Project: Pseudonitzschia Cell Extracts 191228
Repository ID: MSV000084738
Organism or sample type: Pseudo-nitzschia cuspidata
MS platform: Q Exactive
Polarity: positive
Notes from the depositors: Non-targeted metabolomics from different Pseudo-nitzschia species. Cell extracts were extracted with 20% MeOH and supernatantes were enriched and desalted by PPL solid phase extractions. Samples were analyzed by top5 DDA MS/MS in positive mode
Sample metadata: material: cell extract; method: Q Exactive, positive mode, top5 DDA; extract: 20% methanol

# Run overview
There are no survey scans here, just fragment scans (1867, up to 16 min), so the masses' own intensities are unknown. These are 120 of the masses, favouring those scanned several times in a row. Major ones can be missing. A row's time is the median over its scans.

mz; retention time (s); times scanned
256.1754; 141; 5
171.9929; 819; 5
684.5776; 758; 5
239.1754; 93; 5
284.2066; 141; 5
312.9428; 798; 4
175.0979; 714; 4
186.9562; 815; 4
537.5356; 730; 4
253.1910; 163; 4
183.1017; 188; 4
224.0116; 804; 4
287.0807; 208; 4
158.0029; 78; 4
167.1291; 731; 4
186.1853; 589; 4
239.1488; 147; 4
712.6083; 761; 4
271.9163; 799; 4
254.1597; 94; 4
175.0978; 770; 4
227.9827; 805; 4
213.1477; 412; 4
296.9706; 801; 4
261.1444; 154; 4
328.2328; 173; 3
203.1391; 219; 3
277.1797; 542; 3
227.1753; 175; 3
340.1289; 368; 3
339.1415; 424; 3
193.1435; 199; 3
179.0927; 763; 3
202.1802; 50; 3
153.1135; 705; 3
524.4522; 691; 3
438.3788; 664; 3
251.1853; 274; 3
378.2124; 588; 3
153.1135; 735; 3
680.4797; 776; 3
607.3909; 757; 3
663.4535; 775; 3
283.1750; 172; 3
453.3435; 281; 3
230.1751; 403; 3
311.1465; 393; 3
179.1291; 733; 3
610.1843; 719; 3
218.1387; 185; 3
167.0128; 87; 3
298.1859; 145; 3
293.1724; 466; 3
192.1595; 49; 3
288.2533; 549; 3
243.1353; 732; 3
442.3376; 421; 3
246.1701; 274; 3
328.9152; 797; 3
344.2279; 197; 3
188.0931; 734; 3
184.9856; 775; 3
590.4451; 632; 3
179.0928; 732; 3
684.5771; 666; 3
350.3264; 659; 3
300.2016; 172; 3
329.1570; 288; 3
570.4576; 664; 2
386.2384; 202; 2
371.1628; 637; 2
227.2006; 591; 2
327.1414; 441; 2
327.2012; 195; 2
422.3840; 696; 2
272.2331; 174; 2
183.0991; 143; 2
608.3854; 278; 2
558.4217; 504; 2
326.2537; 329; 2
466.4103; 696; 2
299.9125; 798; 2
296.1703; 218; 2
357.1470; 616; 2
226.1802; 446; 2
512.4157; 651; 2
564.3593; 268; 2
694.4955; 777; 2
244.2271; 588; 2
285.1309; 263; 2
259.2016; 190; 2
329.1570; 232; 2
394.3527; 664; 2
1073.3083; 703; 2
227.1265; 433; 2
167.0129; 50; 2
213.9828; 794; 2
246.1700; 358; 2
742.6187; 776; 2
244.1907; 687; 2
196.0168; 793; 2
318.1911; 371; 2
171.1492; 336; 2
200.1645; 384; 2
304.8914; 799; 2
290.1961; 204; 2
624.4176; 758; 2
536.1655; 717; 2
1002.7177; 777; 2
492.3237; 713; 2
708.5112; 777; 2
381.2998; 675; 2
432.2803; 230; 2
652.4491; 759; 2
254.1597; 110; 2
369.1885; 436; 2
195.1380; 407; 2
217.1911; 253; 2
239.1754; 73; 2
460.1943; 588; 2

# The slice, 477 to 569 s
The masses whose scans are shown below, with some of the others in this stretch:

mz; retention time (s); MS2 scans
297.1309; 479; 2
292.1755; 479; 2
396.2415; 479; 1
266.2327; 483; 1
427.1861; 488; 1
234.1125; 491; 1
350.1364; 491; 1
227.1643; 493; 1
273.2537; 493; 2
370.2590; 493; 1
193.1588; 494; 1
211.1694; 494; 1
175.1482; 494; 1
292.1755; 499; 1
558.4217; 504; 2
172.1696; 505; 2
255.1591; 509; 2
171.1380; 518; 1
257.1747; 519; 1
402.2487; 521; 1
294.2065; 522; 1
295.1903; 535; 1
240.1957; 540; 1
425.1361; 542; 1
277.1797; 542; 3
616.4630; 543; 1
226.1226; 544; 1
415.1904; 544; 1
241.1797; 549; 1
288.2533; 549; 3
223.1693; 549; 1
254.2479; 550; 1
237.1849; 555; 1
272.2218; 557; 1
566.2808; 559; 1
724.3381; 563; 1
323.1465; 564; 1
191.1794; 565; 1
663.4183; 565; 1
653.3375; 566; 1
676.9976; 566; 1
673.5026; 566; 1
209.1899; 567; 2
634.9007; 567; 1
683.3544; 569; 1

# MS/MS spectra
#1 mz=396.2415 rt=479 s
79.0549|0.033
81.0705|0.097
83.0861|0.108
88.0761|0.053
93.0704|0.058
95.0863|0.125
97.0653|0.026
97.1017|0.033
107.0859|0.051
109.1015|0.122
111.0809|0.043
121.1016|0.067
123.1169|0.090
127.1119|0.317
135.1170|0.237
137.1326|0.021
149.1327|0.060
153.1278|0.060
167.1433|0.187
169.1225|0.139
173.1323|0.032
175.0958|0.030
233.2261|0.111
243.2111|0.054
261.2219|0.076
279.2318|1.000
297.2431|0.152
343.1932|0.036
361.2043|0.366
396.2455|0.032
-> Ion C18H38NO6S+, likely [M+NH4]+ of C18H34O6S; structure open. Confidence 0.78.
Peak formulas, by exact mass: 396.2455 = C18H38NO6S+ precursor; 361.2043 = C18H33O5S+ (H2O + NH3 lost); 297.2431 = C18H33O3+; 233.2261 = C17H29+; 169.1225 = C10H17O2+; 167.1433 = C11H19O+; 153.1278 = C10H17O+; 149.1327 = C11H17+; 135.1170 = C10H15+; 127.1119 = C8H15O+; 123.1169 = C9H15+; 121.1016 = C9H13+; 111.0809 = C7H11O+; 109.1015 = C8H13+; 107.0859 = C8H11+; 95.0863 = C7H11+; 93.0704 = C7H9+; 83.0861 = C6H11+; 81.0705 = C6H9+
Structure candidates for C18H34O6S [M+NH4]+, most likely first: 9-(3-heptyloxiran-2-yl)-9-sulfononanoic acid, CCCCCCCC1OC1C(CCCCCCCC(=O)O)S(=O)(=O)O: 4%; CCCCCCCC(=O)CC(CCCCCCCC(=O)O)S(=O)(=O)O (in silico): 4%; CCCCCCCC(=O)C(CCCCCCCCC(=O)O)S(=O)(=O)O (in silico): 3%; something else: 89%

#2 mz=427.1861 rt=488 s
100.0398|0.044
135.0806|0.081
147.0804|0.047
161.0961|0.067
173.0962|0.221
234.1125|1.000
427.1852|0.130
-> Tentatively CC(C)(c1ccc(OCC2CNC(=O)O2)cc1)c1ccc(OCC2CNC(=O)O2)cc1 (C23H26N2O6, [M+H]+). Confidence 0.56.
Peak formulas, by exact mass: 427.1852 = C23H27N2O6+ precursor; 234.1125 = C13H16NO3+; 173.0962 = C12H13O+; 161.0961 = C11H13O+; 147.0804 = C10H11O+; 135.0806 = C9H11O+; 100.0398 = C4H6NO2+
Structure candidates for C23H26N2O6 [M+H]+, most likely first: CC(C)(c1ccc(OCC2CNC(=O)O2)cc1)c1ccc(OCC2CNC(=O)O2)cc1: 56%; something else: 44%

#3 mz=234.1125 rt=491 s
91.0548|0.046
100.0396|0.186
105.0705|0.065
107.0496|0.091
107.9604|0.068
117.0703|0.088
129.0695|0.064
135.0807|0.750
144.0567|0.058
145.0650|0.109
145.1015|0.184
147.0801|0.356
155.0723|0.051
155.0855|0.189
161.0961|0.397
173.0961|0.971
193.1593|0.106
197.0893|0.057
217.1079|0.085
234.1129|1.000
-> Composition C13H16NO3+; not identified further. Confidence 1.00. Likely class: Phenol ethers.
Peak formulas, by exact mass: 234.1129 = C13H16NO3+ precursor; 173.0961 = C12H13O+ (CH3NO2 lost); 161.0961 = C11H13O+ (C2H3NO2 lost); 155.0855 = C12H11+ (CH5NO3 lost); 147.0801 = C10H11O+ (C3H5NO2 lost); 145.1015 = C11H13+ (C2H3NO3 lost); 145.0650 = C10H9O+ (C3H7NO2 lost); 135.0807 = C9H11O+ (C4H5NO2 lost); 129.0695 = C10H9+; 117.0703 = C9H9+; 107.0496 = C7H7O+; 105.0705 = C8H9+; 100.0396 = C4H6NO2+; 91.0548 = C7H7+

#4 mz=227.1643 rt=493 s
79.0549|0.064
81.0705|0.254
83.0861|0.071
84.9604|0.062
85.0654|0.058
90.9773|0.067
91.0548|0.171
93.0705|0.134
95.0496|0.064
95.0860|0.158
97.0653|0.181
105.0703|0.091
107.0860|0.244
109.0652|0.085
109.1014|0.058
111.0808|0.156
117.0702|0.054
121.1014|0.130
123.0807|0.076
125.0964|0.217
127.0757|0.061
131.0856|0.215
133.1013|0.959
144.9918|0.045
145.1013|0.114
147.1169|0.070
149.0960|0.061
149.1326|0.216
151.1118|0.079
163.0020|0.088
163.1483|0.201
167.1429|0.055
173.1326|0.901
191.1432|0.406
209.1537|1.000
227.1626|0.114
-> Composition C13H23O3+; not identified further. Confidence 1.00.
Peak formulas, by exact mass: 227.1626 = C13H23O3+ precursor; 209.1537 = C13H21O2+ (H2O lost); 191.1432 = C13H19O+ (2 H2O lost); 173.1326 = C13H17+ (3 H2O lost); 167.1429 = C11H19O+ (C2H4O2 lost); 163.1483 = C12H19+ (CH2O2 + H2O lost); 151.1118 = C10H15O+ (C3H8O2 lost); 149.1326 = C11H17+ (C2H6O3 lost); 149.0960 = C10H13O+; 147.1169 = C11H15+; 145.1013 = C11H13+; 133.1013 = C10H13+; 131.0856 = C10H11+; 127.0757 = C7H11O2+; 125.0964 = C8H13O+; 123.0807 = C8H11O+; 121.1014 = C9H13+; 117.0702 = C9H9+; 111.0808 = C7H11O+; 109.1014 = C8H13+; 109.0652 = C7H9O+; 107.0860 = C8H11+; 105.0703 = C8H9+; 97.0653 = C6H9O+; 95.0860 = C7H11+; 95.0496 = C6H7O+; 93.0705 = C7H9+; 91.0548 = C7H7+; 85.0654 = C5H9O+; 83.0861 = C6H11+; 81.0705 = C6H9+; 79.0549 = C6H7+

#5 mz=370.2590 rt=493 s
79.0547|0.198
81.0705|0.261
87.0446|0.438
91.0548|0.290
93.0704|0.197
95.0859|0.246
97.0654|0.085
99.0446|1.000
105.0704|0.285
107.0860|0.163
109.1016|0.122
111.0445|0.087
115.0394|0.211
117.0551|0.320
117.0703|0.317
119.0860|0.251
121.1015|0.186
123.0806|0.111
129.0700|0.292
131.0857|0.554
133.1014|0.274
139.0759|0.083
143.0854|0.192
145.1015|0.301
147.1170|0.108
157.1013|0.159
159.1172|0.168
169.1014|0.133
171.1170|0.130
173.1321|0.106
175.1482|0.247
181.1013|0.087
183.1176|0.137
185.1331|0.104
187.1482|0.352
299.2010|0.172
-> Ion C20H36NO5+, likely [M+NH4]+ of C20H32O5; structure open. Confidence 0.96.
Peak formulas, by exact mass: 299.2010 = C20H27O2+; 187.1482 = C14H19+; 185.1331 = C14H17+; 183.1176 = C14H15+; 181.1013 = C14H13+; 175.1482 = C13H19+; 173.1321 = C13H17+; 171.1170 = C13H15+; 169.1014 = C13H13+; 159.1172 = C12H15+; 157.1013 = C12H13+; 147.1170 = C11H15+; 145.1015 = C11H13+; 143.0854 = C11H11+; 139.0759 = C8H11O2+; 133.1014 = C10H13+; 131.0857 = C10H11+; 129.0700 = C10H9+; 123.0806 = C8H11O+; 121.1015 = C9H13+; 119.0860 = C9H11+; 117.0703 = C9H9+; 117.0551 = C5H9O3+; 115.0394 = C5H7O3+; 111.0445 = C6H7O2+; 109.1016 = C8H13+; 107.0860 = C8H11+; 105.0704 = C8H9+; 99.0446 = C5H7O2+; 97.0654 = C6H9O+; 95.0859 = C7H11+; 93.0704 = C7H9+; 91.0548 = C7H7+; 87.0446 = C4H7O2+; 81.0705 = C6H9+; 79.0547 = C6H7+

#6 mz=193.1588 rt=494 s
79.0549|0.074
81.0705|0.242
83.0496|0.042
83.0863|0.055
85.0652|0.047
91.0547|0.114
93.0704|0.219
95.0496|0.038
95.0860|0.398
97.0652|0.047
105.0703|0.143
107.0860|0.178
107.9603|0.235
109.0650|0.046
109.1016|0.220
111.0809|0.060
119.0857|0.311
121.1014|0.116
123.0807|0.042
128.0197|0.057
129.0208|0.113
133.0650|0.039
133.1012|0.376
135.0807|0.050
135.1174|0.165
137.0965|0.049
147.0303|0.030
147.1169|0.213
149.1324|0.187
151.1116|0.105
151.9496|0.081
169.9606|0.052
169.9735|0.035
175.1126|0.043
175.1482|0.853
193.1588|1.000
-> Composition C13H21O+; not identified further. Possibly formed in the source. Confidence 1.00.
Peak formulas, by exact mass: 193.1588 = C13H21O+ precursor; 175.1482 = C13H19+ (H2O lost); 151.1116 = C10H15O+ (C3H6 lost); 149.1324 = C11H17+ (C2H4O lost); 147.1169 = C11H15+ (C2H6O lost); 137.0965 = C9H13O+ (C4H8 lost); 135.1174 = C10H15+ (C3H6O lost); 135.0807 = C9H11O+ (C4H10 lost); 133.1012 = C10H13+ (C3H8O lost); 123.0807 = C8H11O+ (C5H10 lost); 121.1014 = C9H13+ (C4H8O lost); 119.0857 = C9H11+ (C4H10O lost); 111.0809 = C7H11O+ (C6H10 lost); 109.1016 = C8H13+ (C5H8O lost); 109.0650 = C7H9O+ (C6H12 lost); 107.0860 = C8H11+ (C5H10O lost); 105.0703 = C8H9+ (C5H12O lost); 97.0652 = C6H9O+ (C7H12 lost); 95.0860 = C7H11+ (C6H10O lost); 95.0496 = C6H7O+ (C7H14 lost); 93.0704 = C7H9+; 91.0547 = C7H7+; 85.0652 = C5H9O+; 83.0863 = C6H11+; 83.0496 = C5H7O+; 81.0705 = C6H9+; 79.0549 = C6H7+

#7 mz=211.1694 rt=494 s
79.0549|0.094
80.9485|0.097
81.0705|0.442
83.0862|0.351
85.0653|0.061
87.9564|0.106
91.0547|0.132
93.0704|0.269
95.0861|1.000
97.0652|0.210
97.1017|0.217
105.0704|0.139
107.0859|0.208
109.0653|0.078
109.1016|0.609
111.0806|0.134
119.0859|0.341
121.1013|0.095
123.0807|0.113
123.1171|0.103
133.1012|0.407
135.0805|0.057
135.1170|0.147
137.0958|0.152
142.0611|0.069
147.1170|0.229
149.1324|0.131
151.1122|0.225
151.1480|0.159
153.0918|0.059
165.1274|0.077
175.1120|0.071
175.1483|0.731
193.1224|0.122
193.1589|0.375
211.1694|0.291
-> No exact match. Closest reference: 3-hydroxylauric acid, CCCCCCCCCC(O)CC(=O)O ([M+H-H2O]+ 199.1693), shifted by +12.0000 (+C). Ion formula C13H23O2+. The scaffold is a hypothesis.
Peak formulas, by exact mass: 211.1694 = C13H23O2+ precursor; 193.1589 = C13H21O+ (H2O lost); 175.1483 = C13H19+ (2 H2O lost); 151.1480 = C11H19+ (C2H4O2 lost); 151.1122 = C10H15O+ (C3H8O lost); 149.1324 = C11H17+ (C2H6O2 lost); 147.1170 = C11H15+; 137.0958 = C9H13O+ (C4H10O lost); 135.1170 = C10H15+ (C3H8O2 lost); 133.1012 = C10H13+; 123.1171 = C9H15+ (C4H8O2 lost); 123.0807 = C8H11O+ (C5H12O lost); 121.1013 = C9H13+ (C4H10O2 lost); 111.0806 = C7H11O+; 109.1016 = C8H13+; 109.0653 = C7H9O+; 107.0859 = C8H11+; 105.0704 = C8H9+; 97.1017 = C7H13+; 97.0652 = C6H9O+; 95.0861 = C7H11+; 93.0704 = C7H9+; 91.0547 = C7H7+; 85.0653 = C5H9O+; 83.0862 = C6H11+; 81.0705 = C6H9+; 79.0549 = C6H7+

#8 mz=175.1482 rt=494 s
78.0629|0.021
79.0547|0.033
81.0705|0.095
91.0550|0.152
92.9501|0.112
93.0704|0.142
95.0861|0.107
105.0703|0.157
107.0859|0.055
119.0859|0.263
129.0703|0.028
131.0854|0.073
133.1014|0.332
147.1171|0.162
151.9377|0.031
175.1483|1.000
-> Composition C13H19+; not identified further. Possibly formed in the source. Confidence 1.00.
Peak formulas, by exact mass: 175.1483 = C13H19+ precursor; 147.1171 = C11H15+ (C2H4 lost); 133.1014 = C10H13+ (C3H6 lost); 131.0854 = C10H11+ (C3H8 lost); 119.0859 = C9H11+ (C4H8 lost); 107.0859 = C8H11+ (C5H8 lost); 105.0703 = C8H9+ (C5H10 lost); 95.0861 = C7H11+ (C6H8 lost); 93.0704 = C7H9+ (C6H10 lost); 91.0550 = C7H7+ (C6H12 lost); 81.0705 = C6H9+ (C7H10 lost); 79.0547 = C6H7+ (C7H12 lost)

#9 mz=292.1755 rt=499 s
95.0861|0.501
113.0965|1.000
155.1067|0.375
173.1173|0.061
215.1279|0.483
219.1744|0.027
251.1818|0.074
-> Composition C13H26NO6+; not identified further. Confidence 1.00. Likely class: Carboxylic acids and derivatives.
Peak formulas, by exact mass: 215.1279 = C11H19O4+ (C2H7NO2 lost); 173.1173 = C9H17O3+; 155.1067 = C9H15O2+; 113.0965 = C7H13O+; 95.0861 = C7H11+

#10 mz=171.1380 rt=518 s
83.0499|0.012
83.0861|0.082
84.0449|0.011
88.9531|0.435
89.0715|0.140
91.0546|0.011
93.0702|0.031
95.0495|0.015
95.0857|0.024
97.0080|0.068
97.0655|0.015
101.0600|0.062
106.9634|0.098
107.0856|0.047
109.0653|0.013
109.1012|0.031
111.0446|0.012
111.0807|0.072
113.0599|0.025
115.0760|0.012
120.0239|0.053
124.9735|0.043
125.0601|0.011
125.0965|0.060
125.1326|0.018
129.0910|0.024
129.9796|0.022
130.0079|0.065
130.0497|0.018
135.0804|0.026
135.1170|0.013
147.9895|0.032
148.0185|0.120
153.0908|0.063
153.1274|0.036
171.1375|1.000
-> Ion C10H19O2+, likely [M+H]+ of C10H18O2; structure open.

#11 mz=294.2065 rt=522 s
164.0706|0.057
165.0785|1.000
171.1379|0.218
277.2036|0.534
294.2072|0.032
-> Ion C17H28NO3+, likely [M+H]+ of C17H27NO3; structure open. Confidence 0.89.
Peak formulas, by exact mass: 294.2072 = C17H28NO3+ precursor; 277.2036 = C17H27NO2+•; 171.1379 = C10H19O2+; 165.0785 = C9H11NO2+•; 164.0706 = C9H10NO2+

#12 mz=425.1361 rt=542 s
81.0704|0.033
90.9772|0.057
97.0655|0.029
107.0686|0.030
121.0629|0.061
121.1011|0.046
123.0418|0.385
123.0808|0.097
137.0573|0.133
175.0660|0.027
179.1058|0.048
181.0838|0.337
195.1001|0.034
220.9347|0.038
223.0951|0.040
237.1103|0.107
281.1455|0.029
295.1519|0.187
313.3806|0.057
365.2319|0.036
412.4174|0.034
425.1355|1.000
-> Fragments with one fitting formula: 123.0808 C8H11O+, 121.1011 C9H13+, 97.0655 C6H9O+, 81.0704 C6H9+. Formula: undetermined. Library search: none.

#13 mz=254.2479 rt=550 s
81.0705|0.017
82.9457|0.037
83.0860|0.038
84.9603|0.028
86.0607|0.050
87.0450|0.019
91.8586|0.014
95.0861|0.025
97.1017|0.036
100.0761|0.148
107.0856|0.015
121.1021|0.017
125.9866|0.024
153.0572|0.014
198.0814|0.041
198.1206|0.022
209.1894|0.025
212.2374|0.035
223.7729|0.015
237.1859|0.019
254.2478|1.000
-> Ion C16H32NO+, likely [M+H]+ of C16H31NO; structure open. Confidence 0.72.
Peak formulas, by exact mass: 254.2478 = C16H32NO+ precursor; 212.2374 = C14H30N+ (C2H2O lost); 121.1021 = C9H13+; 107.0856 = C8H11+; 100.0761 = C5H10NO+; 97.1017 = C7H13+; 95.0861 = C7H11+; 86.0607 = C4H8NO+; 83.0860 = C6H11+; 81.0705 = C6H9+

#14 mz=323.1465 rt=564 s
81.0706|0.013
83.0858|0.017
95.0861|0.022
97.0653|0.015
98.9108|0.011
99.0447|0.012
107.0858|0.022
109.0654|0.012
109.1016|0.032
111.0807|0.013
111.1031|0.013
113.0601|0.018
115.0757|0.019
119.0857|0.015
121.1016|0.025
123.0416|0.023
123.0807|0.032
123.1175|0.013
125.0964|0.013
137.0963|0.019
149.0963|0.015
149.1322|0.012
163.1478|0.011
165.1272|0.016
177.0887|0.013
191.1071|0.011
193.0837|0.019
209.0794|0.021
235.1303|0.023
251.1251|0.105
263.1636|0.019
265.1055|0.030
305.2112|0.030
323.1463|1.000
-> Composition C15H24NaO6+; not identified further. Confidence 0.91.
Peak formulas, by exact mass: 323.1463 = C15H24NaO6+ precursor; 265.1055 = C12H18NaO5+ (C3H6O lost); 235.1303 = C12H20NaO3+ (C3H4O3 lost); 209.0794 = C9H14NaO4+; 193.0837 = C9H14NaO3+; 191.1071 = C12H15O2+; 177.0887 = C9H14NaO2+; 165.1272 = C11H17O+; 163.1478 = C12H19+; 149.1322 = C11H17+; 149.0963 = C10H13O+; 137.0963 = C9H13O+; 125.0964 = C8H13O+; 123.1175 = C9H15+; 123.0807 = C8H11O+; 123.0416 = C5H8NaO2+; 121.1016 = C9H13+; 119.0857 = C9H11+; 115.0757 = C6H11O2+; 113.0601 = C6H9O2+; 111.0807 = C7H11O+; 109.1016 = C8H13+; 109.0654 = C7H9O+; 107.0858 = C8H11+; 99.0447 = C5H7O2+; 97.0653 = C6H9O+; 95.0861 = C7H11+; 83.0858 = C6H11+; 81.0706 = C6H9+

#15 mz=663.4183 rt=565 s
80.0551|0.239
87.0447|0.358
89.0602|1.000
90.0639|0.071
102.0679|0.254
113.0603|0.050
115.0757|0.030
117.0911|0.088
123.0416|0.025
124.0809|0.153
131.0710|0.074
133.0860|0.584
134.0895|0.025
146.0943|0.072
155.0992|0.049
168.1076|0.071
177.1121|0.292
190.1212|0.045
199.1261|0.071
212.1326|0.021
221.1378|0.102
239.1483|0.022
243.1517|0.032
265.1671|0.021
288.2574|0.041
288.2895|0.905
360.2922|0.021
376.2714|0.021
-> Fragments with one fitting formula: 133.0860 C6H13O3+, 131.0710 C6H11O3+, 117.0911 C6H13O2+, 89.0602 C4H9O2+, 87.0447 C4H7O2+. Possible markers: 133.0860 (polyethylene glycol unit), 89.0602 (polyethylene glycol unit). Formula: undetermined. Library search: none.

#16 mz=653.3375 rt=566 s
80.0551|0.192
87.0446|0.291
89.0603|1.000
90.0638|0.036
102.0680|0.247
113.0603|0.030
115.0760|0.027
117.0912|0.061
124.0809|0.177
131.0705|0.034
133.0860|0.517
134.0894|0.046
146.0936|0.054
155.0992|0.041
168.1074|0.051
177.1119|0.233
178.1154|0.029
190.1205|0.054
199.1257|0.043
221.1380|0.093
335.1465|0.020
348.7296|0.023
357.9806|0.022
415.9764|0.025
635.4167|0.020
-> Fragments with one fitting formula: 133.0860 C6H13O3+, 117.0912 C6H13O2+, 89.0603 C4H9O2+, 87.0446 C4H7O2+. Possible markers: 133.0860 (polyethylene glycol unit), 89.0603 (polyethylene glycol unit). Formula: undetermined. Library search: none.

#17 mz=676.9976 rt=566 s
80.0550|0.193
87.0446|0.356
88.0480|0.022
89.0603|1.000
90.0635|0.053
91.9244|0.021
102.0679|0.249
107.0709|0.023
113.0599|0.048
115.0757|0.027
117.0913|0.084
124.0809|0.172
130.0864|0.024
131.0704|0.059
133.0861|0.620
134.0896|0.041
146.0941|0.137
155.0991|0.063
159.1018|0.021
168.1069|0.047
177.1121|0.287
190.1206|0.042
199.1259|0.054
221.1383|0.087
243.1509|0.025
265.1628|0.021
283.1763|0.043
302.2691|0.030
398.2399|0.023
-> Fragments with one fitting formula: 133.0861 C6H13O3+, 131.0704 C6H11O3+, 117.0913 C6H13O2+, 89.0603 C4H9O2+, 87.0446 C4H7O2+. Possible markers: 133.0861 (polyethylene glycol unit), 89.0603 (polyethylene glycol unit). Formula: undetermined. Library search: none.

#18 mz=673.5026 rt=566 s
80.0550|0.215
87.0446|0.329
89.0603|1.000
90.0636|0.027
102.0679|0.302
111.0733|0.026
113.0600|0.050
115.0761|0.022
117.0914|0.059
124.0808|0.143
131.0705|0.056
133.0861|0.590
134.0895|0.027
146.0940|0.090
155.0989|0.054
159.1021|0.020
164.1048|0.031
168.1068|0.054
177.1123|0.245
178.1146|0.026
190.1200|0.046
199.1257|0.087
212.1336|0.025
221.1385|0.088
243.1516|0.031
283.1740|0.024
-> Fragments with one fitting formula: 133.0861 C6H13O3+, 131.0705 C6H11O3+, 117.0914 C6H13O2+, 113.0600 C6H9O2+, 89.0603 C4H9O2+, 87.0446 C4H7O2+. Possible markers: 133.0861 (polyethylene glycol unit), 89.0603 (polyethylene glycol unit). Formula: undetermined. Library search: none.

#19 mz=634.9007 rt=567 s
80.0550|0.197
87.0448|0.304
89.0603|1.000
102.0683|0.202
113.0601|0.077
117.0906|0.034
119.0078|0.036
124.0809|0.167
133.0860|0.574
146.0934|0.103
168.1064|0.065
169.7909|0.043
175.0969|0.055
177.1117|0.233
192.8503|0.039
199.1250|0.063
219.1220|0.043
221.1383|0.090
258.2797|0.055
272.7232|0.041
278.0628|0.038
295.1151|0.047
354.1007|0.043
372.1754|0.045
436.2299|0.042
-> Fragments with one fitting formula: 133.0860 C6H13O3+, 113.0601 C6H9O2+, 89.0603 C4H9O2+. Possible markers: 133.0860 (polyethylene glycol unit), 89.0603 (polyethylene glycol unit). Formula: undetermined. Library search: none.

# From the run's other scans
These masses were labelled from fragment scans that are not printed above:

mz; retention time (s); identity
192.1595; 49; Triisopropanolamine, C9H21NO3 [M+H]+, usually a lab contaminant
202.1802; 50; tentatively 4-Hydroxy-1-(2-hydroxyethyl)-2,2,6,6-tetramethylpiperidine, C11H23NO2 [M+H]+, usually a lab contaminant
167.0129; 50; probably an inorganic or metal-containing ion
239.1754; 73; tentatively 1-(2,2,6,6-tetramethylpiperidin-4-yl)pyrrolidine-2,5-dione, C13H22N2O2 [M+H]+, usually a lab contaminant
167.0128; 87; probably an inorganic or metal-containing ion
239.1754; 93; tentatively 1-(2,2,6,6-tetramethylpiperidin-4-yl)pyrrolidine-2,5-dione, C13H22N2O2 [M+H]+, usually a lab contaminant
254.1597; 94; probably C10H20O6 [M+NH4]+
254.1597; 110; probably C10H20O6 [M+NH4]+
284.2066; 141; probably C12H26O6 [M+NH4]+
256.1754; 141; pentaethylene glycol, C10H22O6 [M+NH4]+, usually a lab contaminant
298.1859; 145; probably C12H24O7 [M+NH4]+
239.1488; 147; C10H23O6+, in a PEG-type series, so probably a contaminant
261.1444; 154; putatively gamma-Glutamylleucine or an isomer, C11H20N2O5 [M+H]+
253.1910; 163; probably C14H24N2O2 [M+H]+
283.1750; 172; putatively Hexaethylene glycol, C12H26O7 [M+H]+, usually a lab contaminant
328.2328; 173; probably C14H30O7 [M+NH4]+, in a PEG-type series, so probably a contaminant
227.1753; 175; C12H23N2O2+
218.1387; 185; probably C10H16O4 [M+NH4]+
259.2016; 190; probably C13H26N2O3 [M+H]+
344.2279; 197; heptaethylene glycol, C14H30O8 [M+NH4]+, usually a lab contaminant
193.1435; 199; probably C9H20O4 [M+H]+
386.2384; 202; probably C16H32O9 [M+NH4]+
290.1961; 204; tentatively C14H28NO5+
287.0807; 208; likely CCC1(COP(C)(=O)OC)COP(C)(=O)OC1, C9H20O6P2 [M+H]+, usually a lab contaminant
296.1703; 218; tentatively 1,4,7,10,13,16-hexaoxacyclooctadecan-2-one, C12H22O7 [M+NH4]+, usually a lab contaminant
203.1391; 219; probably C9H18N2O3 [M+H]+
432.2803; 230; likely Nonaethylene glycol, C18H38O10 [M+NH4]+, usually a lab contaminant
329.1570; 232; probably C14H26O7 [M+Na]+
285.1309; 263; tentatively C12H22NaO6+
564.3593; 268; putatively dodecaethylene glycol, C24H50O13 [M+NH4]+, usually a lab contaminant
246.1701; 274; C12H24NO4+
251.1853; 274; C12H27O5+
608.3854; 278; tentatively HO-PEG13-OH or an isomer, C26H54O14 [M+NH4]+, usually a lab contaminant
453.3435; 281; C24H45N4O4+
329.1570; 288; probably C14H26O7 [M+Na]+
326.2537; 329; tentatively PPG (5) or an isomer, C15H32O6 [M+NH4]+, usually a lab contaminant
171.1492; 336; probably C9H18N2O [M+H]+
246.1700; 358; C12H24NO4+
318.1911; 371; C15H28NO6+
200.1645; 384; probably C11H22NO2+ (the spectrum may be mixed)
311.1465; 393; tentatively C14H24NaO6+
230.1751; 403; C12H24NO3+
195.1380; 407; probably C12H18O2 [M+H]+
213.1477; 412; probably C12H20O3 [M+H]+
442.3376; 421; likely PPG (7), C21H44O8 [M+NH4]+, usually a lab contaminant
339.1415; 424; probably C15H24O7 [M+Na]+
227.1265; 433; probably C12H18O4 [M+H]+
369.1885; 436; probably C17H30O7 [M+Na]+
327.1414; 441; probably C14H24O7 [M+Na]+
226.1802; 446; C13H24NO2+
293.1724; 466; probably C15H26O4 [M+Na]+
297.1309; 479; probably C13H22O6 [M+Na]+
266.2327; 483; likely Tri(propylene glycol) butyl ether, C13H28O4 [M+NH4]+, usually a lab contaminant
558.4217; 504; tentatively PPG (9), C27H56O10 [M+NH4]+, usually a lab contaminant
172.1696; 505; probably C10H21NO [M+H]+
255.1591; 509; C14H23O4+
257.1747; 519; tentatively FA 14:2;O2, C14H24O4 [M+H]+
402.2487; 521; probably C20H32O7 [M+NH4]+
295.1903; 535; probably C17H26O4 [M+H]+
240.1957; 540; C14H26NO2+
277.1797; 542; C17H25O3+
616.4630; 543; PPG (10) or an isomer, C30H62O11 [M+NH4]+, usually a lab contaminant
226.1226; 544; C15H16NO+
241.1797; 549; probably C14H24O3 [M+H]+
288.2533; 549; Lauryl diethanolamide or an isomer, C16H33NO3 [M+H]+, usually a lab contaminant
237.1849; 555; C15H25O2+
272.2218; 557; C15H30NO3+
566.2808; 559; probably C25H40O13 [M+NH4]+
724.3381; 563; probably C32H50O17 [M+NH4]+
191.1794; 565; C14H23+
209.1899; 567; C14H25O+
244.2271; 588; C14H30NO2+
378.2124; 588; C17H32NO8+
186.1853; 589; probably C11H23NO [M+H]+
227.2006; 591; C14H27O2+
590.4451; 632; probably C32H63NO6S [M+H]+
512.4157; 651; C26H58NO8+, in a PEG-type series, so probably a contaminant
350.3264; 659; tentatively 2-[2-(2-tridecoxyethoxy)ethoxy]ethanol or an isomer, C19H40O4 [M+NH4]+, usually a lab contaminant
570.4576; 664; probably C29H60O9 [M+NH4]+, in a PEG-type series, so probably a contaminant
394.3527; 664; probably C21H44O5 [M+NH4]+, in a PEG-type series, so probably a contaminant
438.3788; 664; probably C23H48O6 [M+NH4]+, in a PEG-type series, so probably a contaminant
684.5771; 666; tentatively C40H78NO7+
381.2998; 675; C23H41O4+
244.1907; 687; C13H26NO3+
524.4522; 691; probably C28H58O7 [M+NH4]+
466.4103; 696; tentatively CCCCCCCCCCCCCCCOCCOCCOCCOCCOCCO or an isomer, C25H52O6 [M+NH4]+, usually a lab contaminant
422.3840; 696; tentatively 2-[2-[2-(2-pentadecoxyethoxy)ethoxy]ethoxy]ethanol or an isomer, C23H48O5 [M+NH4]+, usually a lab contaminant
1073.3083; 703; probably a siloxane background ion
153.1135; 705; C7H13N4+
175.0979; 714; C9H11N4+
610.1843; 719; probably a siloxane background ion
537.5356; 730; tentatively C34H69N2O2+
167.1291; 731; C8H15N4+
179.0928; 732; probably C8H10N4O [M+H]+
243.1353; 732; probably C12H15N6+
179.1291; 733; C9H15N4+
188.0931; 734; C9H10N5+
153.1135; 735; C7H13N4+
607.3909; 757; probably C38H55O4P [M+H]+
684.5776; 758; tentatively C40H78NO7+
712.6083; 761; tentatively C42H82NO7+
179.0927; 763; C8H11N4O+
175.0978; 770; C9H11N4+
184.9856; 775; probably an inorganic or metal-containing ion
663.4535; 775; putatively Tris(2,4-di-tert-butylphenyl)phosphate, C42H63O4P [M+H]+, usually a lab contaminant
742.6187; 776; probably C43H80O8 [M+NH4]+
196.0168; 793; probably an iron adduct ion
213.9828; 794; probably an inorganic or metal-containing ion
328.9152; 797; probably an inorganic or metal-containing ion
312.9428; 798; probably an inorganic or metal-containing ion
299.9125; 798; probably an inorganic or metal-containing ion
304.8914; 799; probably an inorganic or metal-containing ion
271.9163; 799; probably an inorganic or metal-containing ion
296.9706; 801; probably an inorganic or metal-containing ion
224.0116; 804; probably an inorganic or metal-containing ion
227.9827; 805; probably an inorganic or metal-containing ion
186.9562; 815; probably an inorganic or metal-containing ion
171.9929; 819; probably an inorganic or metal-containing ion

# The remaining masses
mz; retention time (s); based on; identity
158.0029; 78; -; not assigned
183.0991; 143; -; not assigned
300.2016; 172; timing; probably [M+NH4]+ of the molecule that gives 283.1750 (putatively Hexaethylene glycol), usually a lab contaminant
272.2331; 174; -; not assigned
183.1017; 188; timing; probably [M+H-H2O]+ of the molecule that gives 218.1387 (C10H16O4)
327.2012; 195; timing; probably [M+H]+ of the molecule that gives 344.2279 (heptaethylene glycol), usually a lab contaminant
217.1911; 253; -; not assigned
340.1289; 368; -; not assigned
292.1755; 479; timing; probably [M+NH4]+ of the molecule that gives 297.1309 (C13H22O6)
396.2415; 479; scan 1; probably C18H34O6S [M+NH4]+
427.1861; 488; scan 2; tentatively CC(C)(c1ccc(OCC2CNC(=O)O2)cc1)c1ccc(OCC2CNC(=O)O2)cc1, C23H26N2O6 [M+H]+, usually a lab contaminant
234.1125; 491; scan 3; C13H16NO3+
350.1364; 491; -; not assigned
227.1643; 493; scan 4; C13H23O3+
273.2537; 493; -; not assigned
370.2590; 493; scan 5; probably C20H32O5 [M+NH4]+
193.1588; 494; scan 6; C13H21O+
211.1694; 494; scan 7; C13H23O2+
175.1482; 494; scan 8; C13H19+
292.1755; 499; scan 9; C13H26NO6+
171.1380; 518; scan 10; probably C10H18O2 [M+H]+
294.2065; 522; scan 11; probably C17H27NO3 [M+H]+
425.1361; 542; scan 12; not assigned
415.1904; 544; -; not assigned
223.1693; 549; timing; probably [M+H-H2O]+ of the molecule that gives 241.1797 (C14H24O3)
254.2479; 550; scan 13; probably C16H31NO [M+H]+
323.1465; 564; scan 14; C15H24NaO6+
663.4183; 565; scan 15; not assigned
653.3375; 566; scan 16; not assigned
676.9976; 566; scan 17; not assigned
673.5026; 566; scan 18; not assigned
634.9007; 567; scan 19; not assigned
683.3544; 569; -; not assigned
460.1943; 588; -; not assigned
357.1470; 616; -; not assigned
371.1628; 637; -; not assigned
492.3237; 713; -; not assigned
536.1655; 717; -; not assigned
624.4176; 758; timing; probably [M+NH4]+ of the molecule that gives 607.3909 (C38H55O4P)
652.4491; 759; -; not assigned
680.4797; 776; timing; probably [M+NH4]+ of the molecule that gives 663.4535 (putatively Tris(2,4-di-tert-butylphenyl)phosphate), usually a lab contaminant
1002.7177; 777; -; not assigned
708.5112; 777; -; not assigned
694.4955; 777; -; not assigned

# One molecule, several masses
- At 172 s, 2 masses probably come from one molecule, putatively Hexaethylene glycol (C12H26O7), usually a lab contaminant: 283.1750 [M+H]+ and 300.2016 [M+NH4]+.
- At 185 s, 2 masses probably come from one molecule, C10H16O4: 218.1387 [M+NH4]+ and 183.1017 [M+H-H2O]+.
- At 197 s, 2 masses probably come from one molecule, heptaethylene glycol (C14H30O8), usually a lab contaminant: 344.2279 [M+NH4]+ and 327.2012 [M+H]+.
- At 479 s, 2 masses probably come from one molecule, C13H22O6: 297.1309 [M+Na]+ and 292.1755 [M+NH4]+.
- At 549 s, 2 masses probably come from one molecule, C14H24O3: 241.1797 [M+H]+ and 223.1693 [M+H-H2O]+.
- At 757 s, 2 masses probably come from one molecule, C38H55O4P: 607.3909 [M+H]+ and 624.4176 [M+NH4]+.
- At 775 s, 2 masses probably come from one molecule, putatively Tris(2,4-di-tert-butylphenyl)phosphate (C42H63O4P), usually a lab contaminant: 663.4535 [M+H]+ and 680.4797 [M+NH4]+.